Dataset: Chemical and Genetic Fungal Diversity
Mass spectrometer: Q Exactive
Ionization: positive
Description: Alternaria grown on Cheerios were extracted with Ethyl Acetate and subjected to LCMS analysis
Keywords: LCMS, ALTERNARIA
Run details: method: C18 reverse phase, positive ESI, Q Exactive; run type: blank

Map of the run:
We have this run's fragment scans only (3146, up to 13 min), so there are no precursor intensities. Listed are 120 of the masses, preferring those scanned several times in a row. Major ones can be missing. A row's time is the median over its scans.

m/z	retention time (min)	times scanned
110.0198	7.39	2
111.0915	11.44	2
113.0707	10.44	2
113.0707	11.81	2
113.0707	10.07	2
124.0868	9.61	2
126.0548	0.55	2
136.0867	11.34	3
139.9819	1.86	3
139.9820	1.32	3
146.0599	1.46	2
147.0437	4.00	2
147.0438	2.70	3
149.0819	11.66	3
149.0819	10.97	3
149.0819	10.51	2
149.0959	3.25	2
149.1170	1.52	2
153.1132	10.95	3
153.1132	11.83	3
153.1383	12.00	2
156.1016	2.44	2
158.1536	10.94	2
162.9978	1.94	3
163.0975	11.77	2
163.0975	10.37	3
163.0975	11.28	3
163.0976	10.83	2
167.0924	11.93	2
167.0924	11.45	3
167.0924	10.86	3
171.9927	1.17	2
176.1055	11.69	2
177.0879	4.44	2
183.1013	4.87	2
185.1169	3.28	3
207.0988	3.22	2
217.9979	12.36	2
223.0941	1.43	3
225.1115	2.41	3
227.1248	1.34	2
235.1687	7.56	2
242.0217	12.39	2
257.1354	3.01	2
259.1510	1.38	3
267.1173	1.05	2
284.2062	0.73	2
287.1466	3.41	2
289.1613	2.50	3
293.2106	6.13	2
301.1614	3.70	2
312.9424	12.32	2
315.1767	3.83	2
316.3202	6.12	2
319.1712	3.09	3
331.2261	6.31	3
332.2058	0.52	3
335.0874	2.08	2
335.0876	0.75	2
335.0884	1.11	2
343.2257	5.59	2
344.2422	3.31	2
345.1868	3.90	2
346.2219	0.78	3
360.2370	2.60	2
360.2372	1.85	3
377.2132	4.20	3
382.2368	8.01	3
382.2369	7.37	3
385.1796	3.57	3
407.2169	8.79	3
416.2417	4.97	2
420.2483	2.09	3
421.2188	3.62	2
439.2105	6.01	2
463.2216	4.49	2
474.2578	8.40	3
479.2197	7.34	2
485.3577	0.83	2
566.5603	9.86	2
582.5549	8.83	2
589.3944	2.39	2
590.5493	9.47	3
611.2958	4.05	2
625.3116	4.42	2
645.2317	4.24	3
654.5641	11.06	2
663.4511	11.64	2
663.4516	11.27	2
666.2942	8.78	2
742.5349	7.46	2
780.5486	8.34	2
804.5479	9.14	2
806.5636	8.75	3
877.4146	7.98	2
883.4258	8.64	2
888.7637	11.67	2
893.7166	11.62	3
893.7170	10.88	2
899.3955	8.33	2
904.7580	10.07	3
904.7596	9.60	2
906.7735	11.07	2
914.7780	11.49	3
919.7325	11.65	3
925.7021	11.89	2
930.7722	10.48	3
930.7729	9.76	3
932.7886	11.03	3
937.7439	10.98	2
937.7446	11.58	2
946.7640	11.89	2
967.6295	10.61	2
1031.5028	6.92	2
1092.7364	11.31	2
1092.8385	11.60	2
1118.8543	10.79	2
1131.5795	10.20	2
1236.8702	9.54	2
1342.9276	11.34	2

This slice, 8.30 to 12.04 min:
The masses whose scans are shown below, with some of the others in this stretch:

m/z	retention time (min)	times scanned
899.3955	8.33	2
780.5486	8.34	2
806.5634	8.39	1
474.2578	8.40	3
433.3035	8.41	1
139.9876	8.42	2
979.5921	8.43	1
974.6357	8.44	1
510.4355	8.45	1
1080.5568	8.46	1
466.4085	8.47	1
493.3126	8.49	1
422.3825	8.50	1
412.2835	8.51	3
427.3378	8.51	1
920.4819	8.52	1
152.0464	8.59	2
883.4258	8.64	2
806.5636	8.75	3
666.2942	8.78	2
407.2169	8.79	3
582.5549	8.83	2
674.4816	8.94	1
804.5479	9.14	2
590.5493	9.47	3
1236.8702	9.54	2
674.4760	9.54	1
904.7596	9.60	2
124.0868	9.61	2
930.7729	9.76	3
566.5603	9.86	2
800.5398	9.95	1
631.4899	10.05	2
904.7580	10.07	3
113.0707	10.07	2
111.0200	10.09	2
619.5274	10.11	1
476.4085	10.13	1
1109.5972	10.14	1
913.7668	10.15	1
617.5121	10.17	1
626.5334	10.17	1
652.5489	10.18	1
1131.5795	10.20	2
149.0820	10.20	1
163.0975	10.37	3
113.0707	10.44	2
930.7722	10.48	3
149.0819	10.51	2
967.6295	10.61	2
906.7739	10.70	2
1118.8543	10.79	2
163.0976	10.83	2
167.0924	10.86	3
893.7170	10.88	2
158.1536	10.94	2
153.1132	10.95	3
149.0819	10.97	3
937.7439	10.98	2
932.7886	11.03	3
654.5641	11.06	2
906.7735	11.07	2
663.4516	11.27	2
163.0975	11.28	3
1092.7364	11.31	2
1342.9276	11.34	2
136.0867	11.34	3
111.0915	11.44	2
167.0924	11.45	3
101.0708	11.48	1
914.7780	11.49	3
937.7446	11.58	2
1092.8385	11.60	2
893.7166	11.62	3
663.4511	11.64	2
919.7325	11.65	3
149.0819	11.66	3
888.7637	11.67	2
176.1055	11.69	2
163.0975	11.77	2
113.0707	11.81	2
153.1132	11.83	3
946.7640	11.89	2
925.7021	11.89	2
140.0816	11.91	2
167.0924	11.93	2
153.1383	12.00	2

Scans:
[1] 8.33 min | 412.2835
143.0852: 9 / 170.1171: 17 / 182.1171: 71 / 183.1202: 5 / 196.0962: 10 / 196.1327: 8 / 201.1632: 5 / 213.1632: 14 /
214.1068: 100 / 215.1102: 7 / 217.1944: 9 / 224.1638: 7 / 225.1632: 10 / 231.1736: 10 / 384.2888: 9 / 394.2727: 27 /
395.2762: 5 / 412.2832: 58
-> Ion formula C26H38NO3+; adduct and structure open. (p = 0.99). Class: Prenol lipids.
Peaks:
- 412.2832 C26H38NO3+ (precursor)
- 394.2727 C26H36NO2+ (loss of H2O)
- 384.2888 C25H38NO2+ (loss of CO)
- 231.1736 C16H23O+ (loss of C10H15NO2)
- 225.1632 C17H21+ (loss of C9H17NO3)
- 224.1638 C13H22NO2+ (loss of C13H16O)
- 217.1944 C16H25+ (loss of C10H13NO3)
- 213.1632 C16H21+ (loss of C10H17NO3)
- 201.1632 C15H21+
- 196.1327 C11H18NO2+
- 196.0962 C10H14NO3+
- 182.1171 C10H16NO2+
- 170.1171 C9H16NO2+
- 143.0852 C11H11+

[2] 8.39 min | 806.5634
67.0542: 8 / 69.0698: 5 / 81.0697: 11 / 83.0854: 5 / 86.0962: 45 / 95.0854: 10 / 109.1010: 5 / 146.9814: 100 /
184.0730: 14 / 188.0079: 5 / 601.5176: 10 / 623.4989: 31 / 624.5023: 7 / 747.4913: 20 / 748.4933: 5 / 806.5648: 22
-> C44H82NNaO8P+; most likely C44H82NO8P as [M+Na]+. No structure assigned. (p = 0.84). Class: Glycerophospholipids.
Peaks:
- 806.5648 C44H82NNaO8P+ (precursor)
- 747.4913 C41H73NaO8P+ (loss of C3H9N)
- 601.5176 C39H69O4+
- 188.0079 C4H8NNaO4P+
- 146.9814 C2H5NaO4P+
- 109.1010 C8H13+
- 95.0854 C7H11+
- 86.0962 C5H12N+
- 83.0854 C6H11+
- 81.0697 C6H9+
- 69.0698 C5H9+
- 67.0542 C5H7+

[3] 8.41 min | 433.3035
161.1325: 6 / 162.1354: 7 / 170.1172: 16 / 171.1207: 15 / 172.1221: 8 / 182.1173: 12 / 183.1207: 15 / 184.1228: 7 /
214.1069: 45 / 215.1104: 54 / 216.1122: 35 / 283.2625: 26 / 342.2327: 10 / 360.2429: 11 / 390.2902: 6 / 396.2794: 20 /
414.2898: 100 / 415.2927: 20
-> Fragments with one fitting formula: 170.1172 C9H16NO2+, 161.1325 C12H17+. No formula scored well. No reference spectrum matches.

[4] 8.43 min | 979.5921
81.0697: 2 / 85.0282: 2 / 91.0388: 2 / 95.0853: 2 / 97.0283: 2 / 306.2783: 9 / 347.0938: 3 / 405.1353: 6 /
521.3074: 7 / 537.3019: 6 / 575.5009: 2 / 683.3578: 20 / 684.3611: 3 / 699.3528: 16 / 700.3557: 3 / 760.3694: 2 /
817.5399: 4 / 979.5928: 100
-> Precursor loses C6H10O5 to 817.5399. Fragments with one fitting formula: 97.0283 C5H5O2+, 95.0853 C7H11+, 91.0388 C3H7O3+, 85.0282 C4H5O2+, 81.0697 C6H9+. No formula scored well. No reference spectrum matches.

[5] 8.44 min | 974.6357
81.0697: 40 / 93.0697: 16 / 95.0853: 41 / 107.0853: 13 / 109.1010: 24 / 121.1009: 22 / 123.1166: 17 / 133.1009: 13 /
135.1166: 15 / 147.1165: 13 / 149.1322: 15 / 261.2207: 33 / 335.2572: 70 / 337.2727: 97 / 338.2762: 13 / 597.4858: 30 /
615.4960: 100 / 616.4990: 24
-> Fragments with one fitting formula: 149.1322 C11H17+, 147.1165 C11H15+, 135.1166 C10H15+, 133.1009 C10H13+, 123.1166 C9H15+, 121.1009 C9H13+, 109.1010 C8H13+, 107.0853 C8H11+, 95.0853 C7H11+, 93.0697 C7H9+, 81.0697 C6H9+. No formula scored well. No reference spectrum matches.

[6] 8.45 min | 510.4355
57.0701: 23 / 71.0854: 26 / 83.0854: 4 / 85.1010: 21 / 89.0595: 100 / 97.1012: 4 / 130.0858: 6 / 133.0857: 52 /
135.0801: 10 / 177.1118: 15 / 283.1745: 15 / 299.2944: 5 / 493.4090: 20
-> [M+NH4]+ of C27H56O7; a weak lead is CCCCCCCCCCCCCCCOCCOCCOCCOCCOCCOCCO or something close to it. (p = 0.56). Class: Organooxygen compounds.
Peaks:
- 493.4090 C27H57O7+ (loss of NH3)
- 283.1745 C12H27O7+
- 135.0801 C9H11O+
- 97.1012 C7H13+
- 85.1010 C6H13+
- 83.0854 C6H11+
- 71.0854 C5H11+
- 57.0701 C4H9+

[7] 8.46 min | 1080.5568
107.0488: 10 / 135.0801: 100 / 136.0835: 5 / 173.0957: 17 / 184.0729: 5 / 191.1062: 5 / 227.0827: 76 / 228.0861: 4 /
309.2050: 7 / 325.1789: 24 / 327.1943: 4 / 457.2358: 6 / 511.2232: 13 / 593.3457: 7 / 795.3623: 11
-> Fragments with one fitting formula: 135.0801 C9H11O+, 107.0488 C7H7O+. No formula scored well. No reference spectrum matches.

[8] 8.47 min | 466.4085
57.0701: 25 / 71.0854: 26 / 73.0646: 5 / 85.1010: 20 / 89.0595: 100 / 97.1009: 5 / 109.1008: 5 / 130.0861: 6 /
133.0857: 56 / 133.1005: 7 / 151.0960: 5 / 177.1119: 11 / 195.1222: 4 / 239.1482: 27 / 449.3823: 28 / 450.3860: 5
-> [M+NH4]+ of C25H52O6; a weak lead is CCCCCCCCCCCCCCCOCCOCCOCCOCCOCCO or something close to it. (p = 0.56).
Peaks:
- 449.3823 C25H53O6+ (loss of NH3)
- 239.1482 C10H23O6+
- 195.1222 C8H19O5+
- 151.0960 C6H15O4+
- 133.1005 C10H13+
- 109.1008 C8H13+
- 97.1009 C7H13+
- 85.1010 C6H13+
- 73.0646 C4H9O+
- 71.0854 C5H11+
- 57.0701 C4H9+

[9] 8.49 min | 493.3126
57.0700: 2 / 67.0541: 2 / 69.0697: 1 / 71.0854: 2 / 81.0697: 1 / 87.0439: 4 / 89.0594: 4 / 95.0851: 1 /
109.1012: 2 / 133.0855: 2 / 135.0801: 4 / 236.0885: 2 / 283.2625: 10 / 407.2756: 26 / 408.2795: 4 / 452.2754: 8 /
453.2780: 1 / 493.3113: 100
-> Fragments with one fitting formula: 135.0801 C9H11O+, 133.0855 C6H13O3+, 109.1012 C8H13+, 89.0594 C4H9O2+, 87.0439 C4H7O2+, 71.0854 C5H11+, 69.0697 C5H9+, 67.0541 C5H7+, 57.0700 C4H9+. Often a marker: 89.0594 (polyethylene glycol unit); isomers are possible. No formula scored well. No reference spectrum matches.

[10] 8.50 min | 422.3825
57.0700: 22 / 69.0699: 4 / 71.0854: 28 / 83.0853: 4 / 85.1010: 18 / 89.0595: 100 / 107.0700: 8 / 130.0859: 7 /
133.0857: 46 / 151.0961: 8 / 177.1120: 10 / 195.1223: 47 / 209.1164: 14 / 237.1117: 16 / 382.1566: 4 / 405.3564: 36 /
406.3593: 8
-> [M+NH4]+ of C23H48O5; a weak lead is 2-[2-[2-(2-pentadecoxyethoxy)ethoxy]ethoxy]ethanol, CCCCCCCCCCCCCCCOCCOCCOCCOCCO or something close to it. (p = 0.70). Class: Organooxygen compounds.
Peaks:
- 405.3564 C23H49O5+ (loss of NH3)
- 195.1223 C8H19O5+
- 151.0961 C6H15O4+
- 107.0700 C4H11O3+
- 85.1010 C6H13+
- 83.0853 C6H11+
- 71.0854 C5H11+
- 69.0699 C5H9+
- 57.0700 C4H9+

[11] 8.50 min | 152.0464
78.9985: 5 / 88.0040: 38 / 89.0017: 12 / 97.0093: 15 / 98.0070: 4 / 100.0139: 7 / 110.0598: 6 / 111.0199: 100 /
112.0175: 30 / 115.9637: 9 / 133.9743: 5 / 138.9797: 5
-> Best ion formula, uncertain: C6H11KNO+. This ion alone may not settle the call. (p = 0.64).
Peaks:
- 111.0199 C4H8KO+ (loss of C2H3N)

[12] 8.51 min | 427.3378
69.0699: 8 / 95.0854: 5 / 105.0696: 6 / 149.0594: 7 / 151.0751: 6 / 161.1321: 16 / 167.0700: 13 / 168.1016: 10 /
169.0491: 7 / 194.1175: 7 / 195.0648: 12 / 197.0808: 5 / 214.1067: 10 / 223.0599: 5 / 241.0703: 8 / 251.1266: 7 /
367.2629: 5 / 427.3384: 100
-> Appears at about the same time as scan 10, and the two masses fit one molecule, C23H48O5, as [M+NH4]+ there and [M+Na]+ here. So this ion is probably C23H48NaO5+.

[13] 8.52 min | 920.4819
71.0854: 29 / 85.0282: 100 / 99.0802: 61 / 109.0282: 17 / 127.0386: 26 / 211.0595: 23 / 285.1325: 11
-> C44H74NO19+; most likely C44H70O19 as [M+NH4]+. No structure assigned. (p = 0.87).
Peaks:
- 285.1325 C14H21O6+
- 211.0595 C10H11O5+
- 127.0386 C6H7O3+
- 109.0282 C6H5O2+
- 99.0802 C6H11O+
- 85.0282 C4H5O2+
- 71.0854 C5H11+

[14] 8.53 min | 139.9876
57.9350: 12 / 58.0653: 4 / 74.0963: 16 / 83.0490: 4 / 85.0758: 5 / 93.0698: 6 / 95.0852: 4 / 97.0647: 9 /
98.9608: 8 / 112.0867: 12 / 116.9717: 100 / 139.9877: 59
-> No formula scored well. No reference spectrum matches.

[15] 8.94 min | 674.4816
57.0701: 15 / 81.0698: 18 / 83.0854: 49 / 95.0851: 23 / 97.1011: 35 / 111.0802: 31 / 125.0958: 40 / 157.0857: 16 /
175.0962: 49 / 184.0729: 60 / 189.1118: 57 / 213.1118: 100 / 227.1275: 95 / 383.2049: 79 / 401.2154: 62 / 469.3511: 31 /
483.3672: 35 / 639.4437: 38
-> Precursor loses H2O + NH3 to 639.4437. Formula candidates: C36H68NO10+ 0.80. If right, neutral C36H64O10, [M+NH4]+. Under C36H68NO10+: fragment formulas: 639.4437 C36H63O9+, 483.3672 C28H51O6+, 469.3511 C27H49O6+, 401.2154 C20H33O8+, 227.1275 C12H19O4+, 213.1118 C11H17O4+, 189.1118 C9H17O4+, 175.0962 C8H15O4+, 157.0857 C8H13O3+, 125.0958 C8H13O+, 111.0802 C7H11O+, 97.1011 C7H13+, 95.0851 C7H11+, 83.0854 C6H11+, 81.0698 C6H9+, 57.0701 C4H9+. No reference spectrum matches.

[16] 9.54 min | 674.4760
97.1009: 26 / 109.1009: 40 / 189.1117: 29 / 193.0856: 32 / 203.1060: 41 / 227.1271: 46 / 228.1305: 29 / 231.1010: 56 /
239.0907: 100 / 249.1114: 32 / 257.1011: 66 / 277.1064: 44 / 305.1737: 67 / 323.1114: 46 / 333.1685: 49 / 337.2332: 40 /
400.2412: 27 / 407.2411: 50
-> Fragments with one fitting formula: 109.1009 C8H13+, 97.1009 C7H13+. No formula scored well. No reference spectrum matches.

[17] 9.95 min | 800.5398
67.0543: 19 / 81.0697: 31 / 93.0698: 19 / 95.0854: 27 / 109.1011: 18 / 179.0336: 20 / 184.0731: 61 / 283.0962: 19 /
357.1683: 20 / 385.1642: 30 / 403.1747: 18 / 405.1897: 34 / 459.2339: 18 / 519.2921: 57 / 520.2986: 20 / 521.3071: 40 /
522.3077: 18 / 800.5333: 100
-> Fragments with one fitting formula: 109.1011 C8H13+, 95.0854 C7H11+, 93.0698 C7H9+, 81.0697 C6H9+, 67.0543 C5H7+. No formula scored well. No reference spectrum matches.

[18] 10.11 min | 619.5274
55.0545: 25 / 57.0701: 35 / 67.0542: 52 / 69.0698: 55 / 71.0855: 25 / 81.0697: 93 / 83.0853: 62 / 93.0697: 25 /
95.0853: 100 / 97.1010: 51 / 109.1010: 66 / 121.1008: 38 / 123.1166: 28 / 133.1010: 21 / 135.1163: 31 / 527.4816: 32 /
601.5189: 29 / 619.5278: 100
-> C39H71O5+; most likely C39H70O5 as [M+H]+. No structure assigned. (p = 0.82).
Peaks:
- 619.5278 C39H71O5+ (precursor)
- 601.5189 C39H69O4+ (loss of H2O)
- 527.4816 C36H63O2+ (loss of C3H8O3)
- 135.1163 C10H15+
- 133.1010 C10H13+
- 123.1166 C9H15+
- 121.1008 C9H13+
- 109.1010 C8H13+
- 97.1010 C7H13+
- 95.0853 C7H11+
- 93.0697 C7H9+
- 83.0853 C6H11+
- 81.0697 C6H9+
- 71.0855 C5H11+
- 69.0698 C5H9+
- 67.0542 C5H7+
- 57.0701 C4H9+
- 55.0545 C4H7+

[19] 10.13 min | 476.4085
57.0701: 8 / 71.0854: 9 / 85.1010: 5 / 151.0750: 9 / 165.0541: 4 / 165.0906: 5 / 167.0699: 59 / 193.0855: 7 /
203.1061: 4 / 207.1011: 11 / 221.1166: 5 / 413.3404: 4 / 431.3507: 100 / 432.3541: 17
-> Best ion formula, uncertain: C30H54NO3+. This spectrum alone may not be enough to confirm it. (p = 0.65).
Peaks:
- 431.3507 C28H47O3+ (loss of C2H7N)
- 413.3404 C28H45O2+
- 221.1166 C13H17O3+
- 207.1011 C12H15O3+
- 203.1061 C13H15O2+
- 193.0855 C11H13O3+
- 167.0699 C9H11O3+
- 165.0906 C10H13O2+
- 165.0541 C9H9O3+
- 151.0750 C9H11O2+
- 85.1010 C6H13+
- 71.0854 C5H11+
- 57.0701 C4H9+

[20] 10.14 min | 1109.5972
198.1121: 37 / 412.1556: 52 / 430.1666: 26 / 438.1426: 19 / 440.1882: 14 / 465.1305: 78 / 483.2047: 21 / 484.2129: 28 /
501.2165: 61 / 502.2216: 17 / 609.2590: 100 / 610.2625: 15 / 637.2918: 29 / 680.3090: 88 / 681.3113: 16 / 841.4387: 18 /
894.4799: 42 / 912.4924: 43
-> No formula scored well. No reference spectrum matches.

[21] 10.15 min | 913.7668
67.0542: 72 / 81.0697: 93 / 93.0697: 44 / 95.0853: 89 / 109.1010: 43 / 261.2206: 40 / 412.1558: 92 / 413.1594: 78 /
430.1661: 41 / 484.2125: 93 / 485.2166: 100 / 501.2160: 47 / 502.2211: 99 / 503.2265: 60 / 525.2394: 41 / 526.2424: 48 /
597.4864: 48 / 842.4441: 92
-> Best ion formula, uncertain: C57H102NO7+. The selected precursor is its M+1 isotope peak.

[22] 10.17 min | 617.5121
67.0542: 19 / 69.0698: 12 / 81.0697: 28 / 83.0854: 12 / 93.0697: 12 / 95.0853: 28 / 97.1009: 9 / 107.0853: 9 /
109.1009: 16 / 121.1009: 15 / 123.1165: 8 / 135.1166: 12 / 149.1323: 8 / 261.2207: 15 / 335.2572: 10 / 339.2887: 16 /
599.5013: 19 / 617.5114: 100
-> Best ion formula, uncertain: C39H69O5+. (p = 0.70).
Peaks:
- 617.5114 C39H69O5+ (precursor)
- 599.5013 C39H67O4+ (loss of H2O)
- 339.2887 C21H39O3+
- 335.2572 C21H35O3+
- 261.2207 C18H29O+
- 149.1323 C11H17+
- 135.1166 C10H15+
- 123.1165 C9H15+
- 121.1009 C9H13+
- 109.1009 C8H13+
- 107.0853 C8H11+
- 97.1009 C7H13+
- 95.0853 C7H11+
- 93.0697 C7H9+
- 83.0854 C6H11+
- 81.0697 C6H9+
- 69.0698 C5H9+
- 67.0542 C5H7+

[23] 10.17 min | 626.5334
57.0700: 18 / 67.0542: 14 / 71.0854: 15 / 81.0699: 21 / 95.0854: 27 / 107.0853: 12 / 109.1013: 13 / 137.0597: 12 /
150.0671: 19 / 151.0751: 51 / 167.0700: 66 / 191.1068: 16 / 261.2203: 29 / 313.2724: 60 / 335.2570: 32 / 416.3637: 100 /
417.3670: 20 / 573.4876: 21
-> Ion formula C37H72NO6+; adduct and structure open. This scan alone may not settle the call. (p = 0.95).
Peaks:
- 573.4876 C37H65O4+ (loss of 2 H2O + NH3)
- 335.2570 C21H35O3+
- 313.2724 C19H37O3+
- 261.2203 C18H29O+
- 191.1068 C12H15O2+
- 167.0700 C9H11O3+
- 151.0751 C9H11O2+
- 150.0671 C9H10O2+•
- 137.0597 C8H9O2+
- 109.1013 C8H13+
- 107.0853 C8H11+
- 95.0854 C7H11+
- 81.0699 C6H9+
- 71.0854 C5H11+
- 67.0542 C5H7+
- 57.0700 C4H9+

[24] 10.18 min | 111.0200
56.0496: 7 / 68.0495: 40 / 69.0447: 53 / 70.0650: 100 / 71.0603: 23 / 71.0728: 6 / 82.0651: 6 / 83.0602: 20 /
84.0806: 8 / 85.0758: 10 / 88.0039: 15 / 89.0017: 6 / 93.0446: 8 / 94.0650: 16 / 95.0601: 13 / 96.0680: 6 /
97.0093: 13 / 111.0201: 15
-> No formula scored well. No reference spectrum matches.

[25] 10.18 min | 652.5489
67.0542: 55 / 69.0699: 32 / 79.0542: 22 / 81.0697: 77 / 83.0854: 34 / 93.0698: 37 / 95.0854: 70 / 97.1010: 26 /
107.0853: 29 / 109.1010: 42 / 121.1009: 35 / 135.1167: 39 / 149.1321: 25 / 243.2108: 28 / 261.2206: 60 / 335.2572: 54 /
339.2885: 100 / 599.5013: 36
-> Best ion formula, uncertain: C39H74NO6+.
Peaks:
- 599.5013 C39H67O4+ (loss of 2 H2O + NH3)
- 339.2885 C21H39O3+
- 335.2572 C21H35O3+
- 261.2206 C18H29O+
- 243.2108 C18H27+
- 149.1321 C11H17+
- 135.1167 C10H15+
- 121.1009 C9H13+
- 109.1010 C8H13+
- 107.0853 C8H11+
- 97.1010 C7H13+
- 95.0854 C7H11+
- 93.0698 C7H9+
- 83.0854 C6H11+
- 81.0697 C6H9+
- 79.0542 C6H7+
- 69.0699 C5H9+
- 67.0542 C5H7+

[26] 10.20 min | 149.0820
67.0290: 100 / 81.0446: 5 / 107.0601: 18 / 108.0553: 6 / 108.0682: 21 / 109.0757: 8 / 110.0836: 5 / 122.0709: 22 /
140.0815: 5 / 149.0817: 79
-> C7H9N4+; most likely C7H8N4 as [M+H]+. No structure assigned. (p = 0.79).
Possible structures for C7H8N4 [M+H]+ (probability):
- (4,6-Dimethylpyrimidin-2-yl)cyanamide, Cc1cc(C)nc(NC#N)n1 0.17
- (2,6-dimethylpyrimidin-4-yl)cyanamide, Cc1cc(NC#N)nc(C)n1 0.10
- 5,7-dimethyl-[1,2,4]triazolo[1,5-a]pyrimidine, Cc1cc(C)n2ncnc2n1 0.06
- something else 0.67
Peaks:
- 149.0817 C7H9N4+ (precursor)
- 122.0709 C6H8N3+ (loss of HCN)
- 109.0757 C6H9N2+ (loss of CN2)
- 108.0682 C6H8N2+•
- 108.0553 C5H6N3+ (loss of C2H3N)
- 107.0601 C6H7N2+ (loss of CH2N2)
- 81.0446 C4H5N2+ (loss of C3H4N2)
- 67.0290 C3H3N2+ (loss of C4H6N2)

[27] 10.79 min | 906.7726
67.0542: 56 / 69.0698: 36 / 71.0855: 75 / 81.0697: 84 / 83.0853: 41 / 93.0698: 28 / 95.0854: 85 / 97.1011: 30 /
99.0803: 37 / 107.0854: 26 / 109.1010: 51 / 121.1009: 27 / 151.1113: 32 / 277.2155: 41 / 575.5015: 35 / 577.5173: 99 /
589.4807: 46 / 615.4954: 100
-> Ion formula C55H104NO8+; adduct and structure open. (p = 0.93).
Peaks:
- 589.4807 C37H65O5+
- 577.5173 C37H69O4+
- 575.5015 C37H67O4+
- 277.2155 C18H29O2+
- 151.1113 C10H15O+
- 121.1009 C9H13+
- 109.1010 C8H13+
- 107.0854 C8H11+
- 99.0803 C6H11O+
- 97.1011 C7H13+
- 95.0854 C7H11+
- 93.0698 C7H9+
- 83.0853 C6H11+
- 81.0697 C6H9+
- 71.0855 C5H11+
- 69.0698 C5H9+
- 67.0542 C5H7+

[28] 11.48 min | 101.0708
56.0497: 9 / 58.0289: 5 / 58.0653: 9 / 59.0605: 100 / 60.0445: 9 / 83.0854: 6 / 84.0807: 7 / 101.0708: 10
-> C4H9N2O+; most likely C4H8N2O as [M+H]+. No structure assigned. (p = 0.90). Class: Carboxylic acids and derivatives.
Possible structures for C4H8N2O [M+H]+ (probability):
- CC(=O)N(C)C=N (in silico) 0.20
- something else 0.80
Peaks:
- 101.0708 C4H9N2O+ (precursor)
- 60.0445 C2H6NO+ (loss of C2H3N)
- 59.0605 C2H7N2+ (loss of C2H2O)
- 58.0653 C3H8N+ (loss of HNCO)
- 58.0289 C2H4NO+ (loss of C2H5N)
- 56.0497 C3H6N+ (loss of CH3NO)

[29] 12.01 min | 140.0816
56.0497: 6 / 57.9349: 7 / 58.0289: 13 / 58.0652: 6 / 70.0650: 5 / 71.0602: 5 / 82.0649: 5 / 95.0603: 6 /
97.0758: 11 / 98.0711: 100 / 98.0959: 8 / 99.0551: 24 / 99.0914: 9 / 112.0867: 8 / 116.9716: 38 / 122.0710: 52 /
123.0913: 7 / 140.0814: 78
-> C6H10N3O+; most likely C6H9N3O as [M+H]+. No structure assigned. (p = 0.85).
Peaks:
- 140.0814 C6H10N3O+ (precursor)
- 122.0710 C6H8N3+ (loss of H2O)
- 112.0867 C5H10N3+ (loss of CO)
- 99.0551 C4H7N2O+ (loss of C2H3N)
- 98.0711 C4H8N3+ (loss of C2H2O)
- 97.0758 C5H9N2+ (loss of HNCO)
- 95.0603 C5H7N2+ (loss of CH3NO)
- 82.0649 C5H8N+ (loss of CH2N2O)
- 71.0602 C3H7N2+ (loss of C3H3NO)
- 70.0650 C4H8N+ (loss of C2H2N2O)
- 58.0652 C3H8N+ (loss of C3H2N2O)
- 58.0289 C2H4NO+ (loss of C4H6N2)
- 56.0497 C3H6N+ (loss of C3H4N2O)

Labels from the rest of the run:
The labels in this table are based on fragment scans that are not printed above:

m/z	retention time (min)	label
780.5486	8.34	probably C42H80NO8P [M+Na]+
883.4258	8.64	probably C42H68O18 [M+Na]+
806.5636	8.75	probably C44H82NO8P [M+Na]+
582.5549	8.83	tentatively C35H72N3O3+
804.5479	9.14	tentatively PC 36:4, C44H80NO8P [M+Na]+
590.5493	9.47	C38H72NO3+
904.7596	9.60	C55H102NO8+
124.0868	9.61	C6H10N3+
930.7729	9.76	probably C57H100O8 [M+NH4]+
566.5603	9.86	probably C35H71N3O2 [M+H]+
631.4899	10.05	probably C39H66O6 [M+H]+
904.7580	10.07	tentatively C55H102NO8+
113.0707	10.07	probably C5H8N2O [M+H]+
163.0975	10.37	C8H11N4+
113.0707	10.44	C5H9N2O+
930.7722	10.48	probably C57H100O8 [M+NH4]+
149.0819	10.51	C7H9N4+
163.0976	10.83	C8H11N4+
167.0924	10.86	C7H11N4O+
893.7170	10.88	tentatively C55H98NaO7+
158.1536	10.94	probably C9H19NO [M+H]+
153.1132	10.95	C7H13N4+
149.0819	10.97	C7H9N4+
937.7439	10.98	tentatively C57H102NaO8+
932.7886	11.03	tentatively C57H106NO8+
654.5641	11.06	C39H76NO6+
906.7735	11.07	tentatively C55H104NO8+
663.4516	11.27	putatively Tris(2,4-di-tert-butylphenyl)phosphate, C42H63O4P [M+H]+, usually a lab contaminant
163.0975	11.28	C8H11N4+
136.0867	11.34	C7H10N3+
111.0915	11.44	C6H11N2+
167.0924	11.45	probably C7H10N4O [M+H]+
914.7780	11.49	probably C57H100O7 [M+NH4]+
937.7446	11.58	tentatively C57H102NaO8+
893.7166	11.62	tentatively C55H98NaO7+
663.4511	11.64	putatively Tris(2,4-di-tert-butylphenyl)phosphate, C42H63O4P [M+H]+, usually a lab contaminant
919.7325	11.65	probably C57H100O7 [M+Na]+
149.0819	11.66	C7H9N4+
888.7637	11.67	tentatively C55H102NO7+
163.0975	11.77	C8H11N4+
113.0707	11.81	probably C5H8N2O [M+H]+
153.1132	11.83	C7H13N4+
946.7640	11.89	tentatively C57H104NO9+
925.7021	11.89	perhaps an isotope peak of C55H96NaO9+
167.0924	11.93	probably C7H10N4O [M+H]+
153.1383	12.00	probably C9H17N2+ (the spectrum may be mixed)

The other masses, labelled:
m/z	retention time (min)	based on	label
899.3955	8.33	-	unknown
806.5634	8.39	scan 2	probably C44H82NO8P [M+Na]+
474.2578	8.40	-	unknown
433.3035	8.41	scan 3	unknown
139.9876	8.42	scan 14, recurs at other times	unknown (perhaps background, or a peak's tail)
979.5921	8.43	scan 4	unknown
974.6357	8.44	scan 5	unknown
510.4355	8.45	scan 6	tentatively CCCCCCCCCCCCCCCOCCOCCOCCOCCOCCOCCO or an isomer, C27H56O7 [M+NH4]+, usually a lab contaminant
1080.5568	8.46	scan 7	unknown
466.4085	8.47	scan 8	tentatively CCCCCCCCCCCCCCCOCCOCCOCCOCCOCCO or an isomer, C25H52O6 [M+NH4]+, usually a lab contaminant
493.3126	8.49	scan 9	unknown
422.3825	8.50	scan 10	tentatively 2-[2-[2-(2-pentadecoxyethoxy)ethoxy]ethoxy]ethanol or an isomer, C23H48O5 [M+NH4]+, usually a lab contaminant
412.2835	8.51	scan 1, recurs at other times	C26H38NO3+ (perhaps background, or a peak's tail)
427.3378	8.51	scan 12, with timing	probably [M+Na]+ of the molecule that gives 422.3825 (C23H48O5), usually a lab contaminant
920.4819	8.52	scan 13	probably C44H70O19 [M+NH4]+
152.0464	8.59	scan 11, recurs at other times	tentatively C6H11KNO+ (perhaps background, or a peak's tail)
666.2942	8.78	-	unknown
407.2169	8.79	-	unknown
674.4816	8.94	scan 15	unknown
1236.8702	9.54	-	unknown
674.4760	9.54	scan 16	unknown
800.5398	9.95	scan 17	unknown
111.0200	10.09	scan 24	unknown
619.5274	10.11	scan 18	probably C39H70O5 [M+H]+
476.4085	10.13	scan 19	tentatively C30H54NO3+
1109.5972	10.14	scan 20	unknown
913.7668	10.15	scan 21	perhaps an isotope peak of C57H102NO7+
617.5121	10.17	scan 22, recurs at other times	tentatively C39H69O5+ (perhaps background, or a peak's tail)
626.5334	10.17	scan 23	probably C37H72NO6+
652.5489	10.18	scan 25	tentatively C39H74NO6+
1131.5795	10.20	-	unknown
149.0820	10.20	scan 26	probably C7H8N4 [M+H]+
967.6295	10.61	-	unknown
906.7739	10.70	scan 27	C55H104NO8+
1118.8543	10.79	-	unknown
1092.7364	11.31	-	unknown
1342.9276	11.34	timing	probably [2M+NH4]+ of the molecule that gives 663.4516 (putatively Tris(2,4-di-tert-butylphenyl)phosphate), usually a lab contaminant
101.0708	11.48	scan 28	probably C4H8N2O [M+H]+
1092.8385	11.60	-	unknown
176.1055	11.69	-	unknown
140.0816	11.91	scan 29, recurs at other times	probably C6H9N3O [M+H]+ (perhaps background, or a peak's tail)

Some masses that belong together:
- At 8.50 min, 2 masses probably come from one molecule, tentatively 2-[2-[2-(2-pentadecoxyethoxy)ethoxy]ethoxy]ethanol or an isomer (C23H48O5), usually a lab contaminant: 422.3825 [M+NH4]+ and 427.3378 [M+Na]+.
- At 11.27 min, 2 masses probably come from one molecule, putatively Tris(2,4-di-tert-butylphenyl)phosphate (C42H63O4P), usually a lab contaminant: 663.4516 [M+H]+ and 1342.9276 [2M+NH4]+.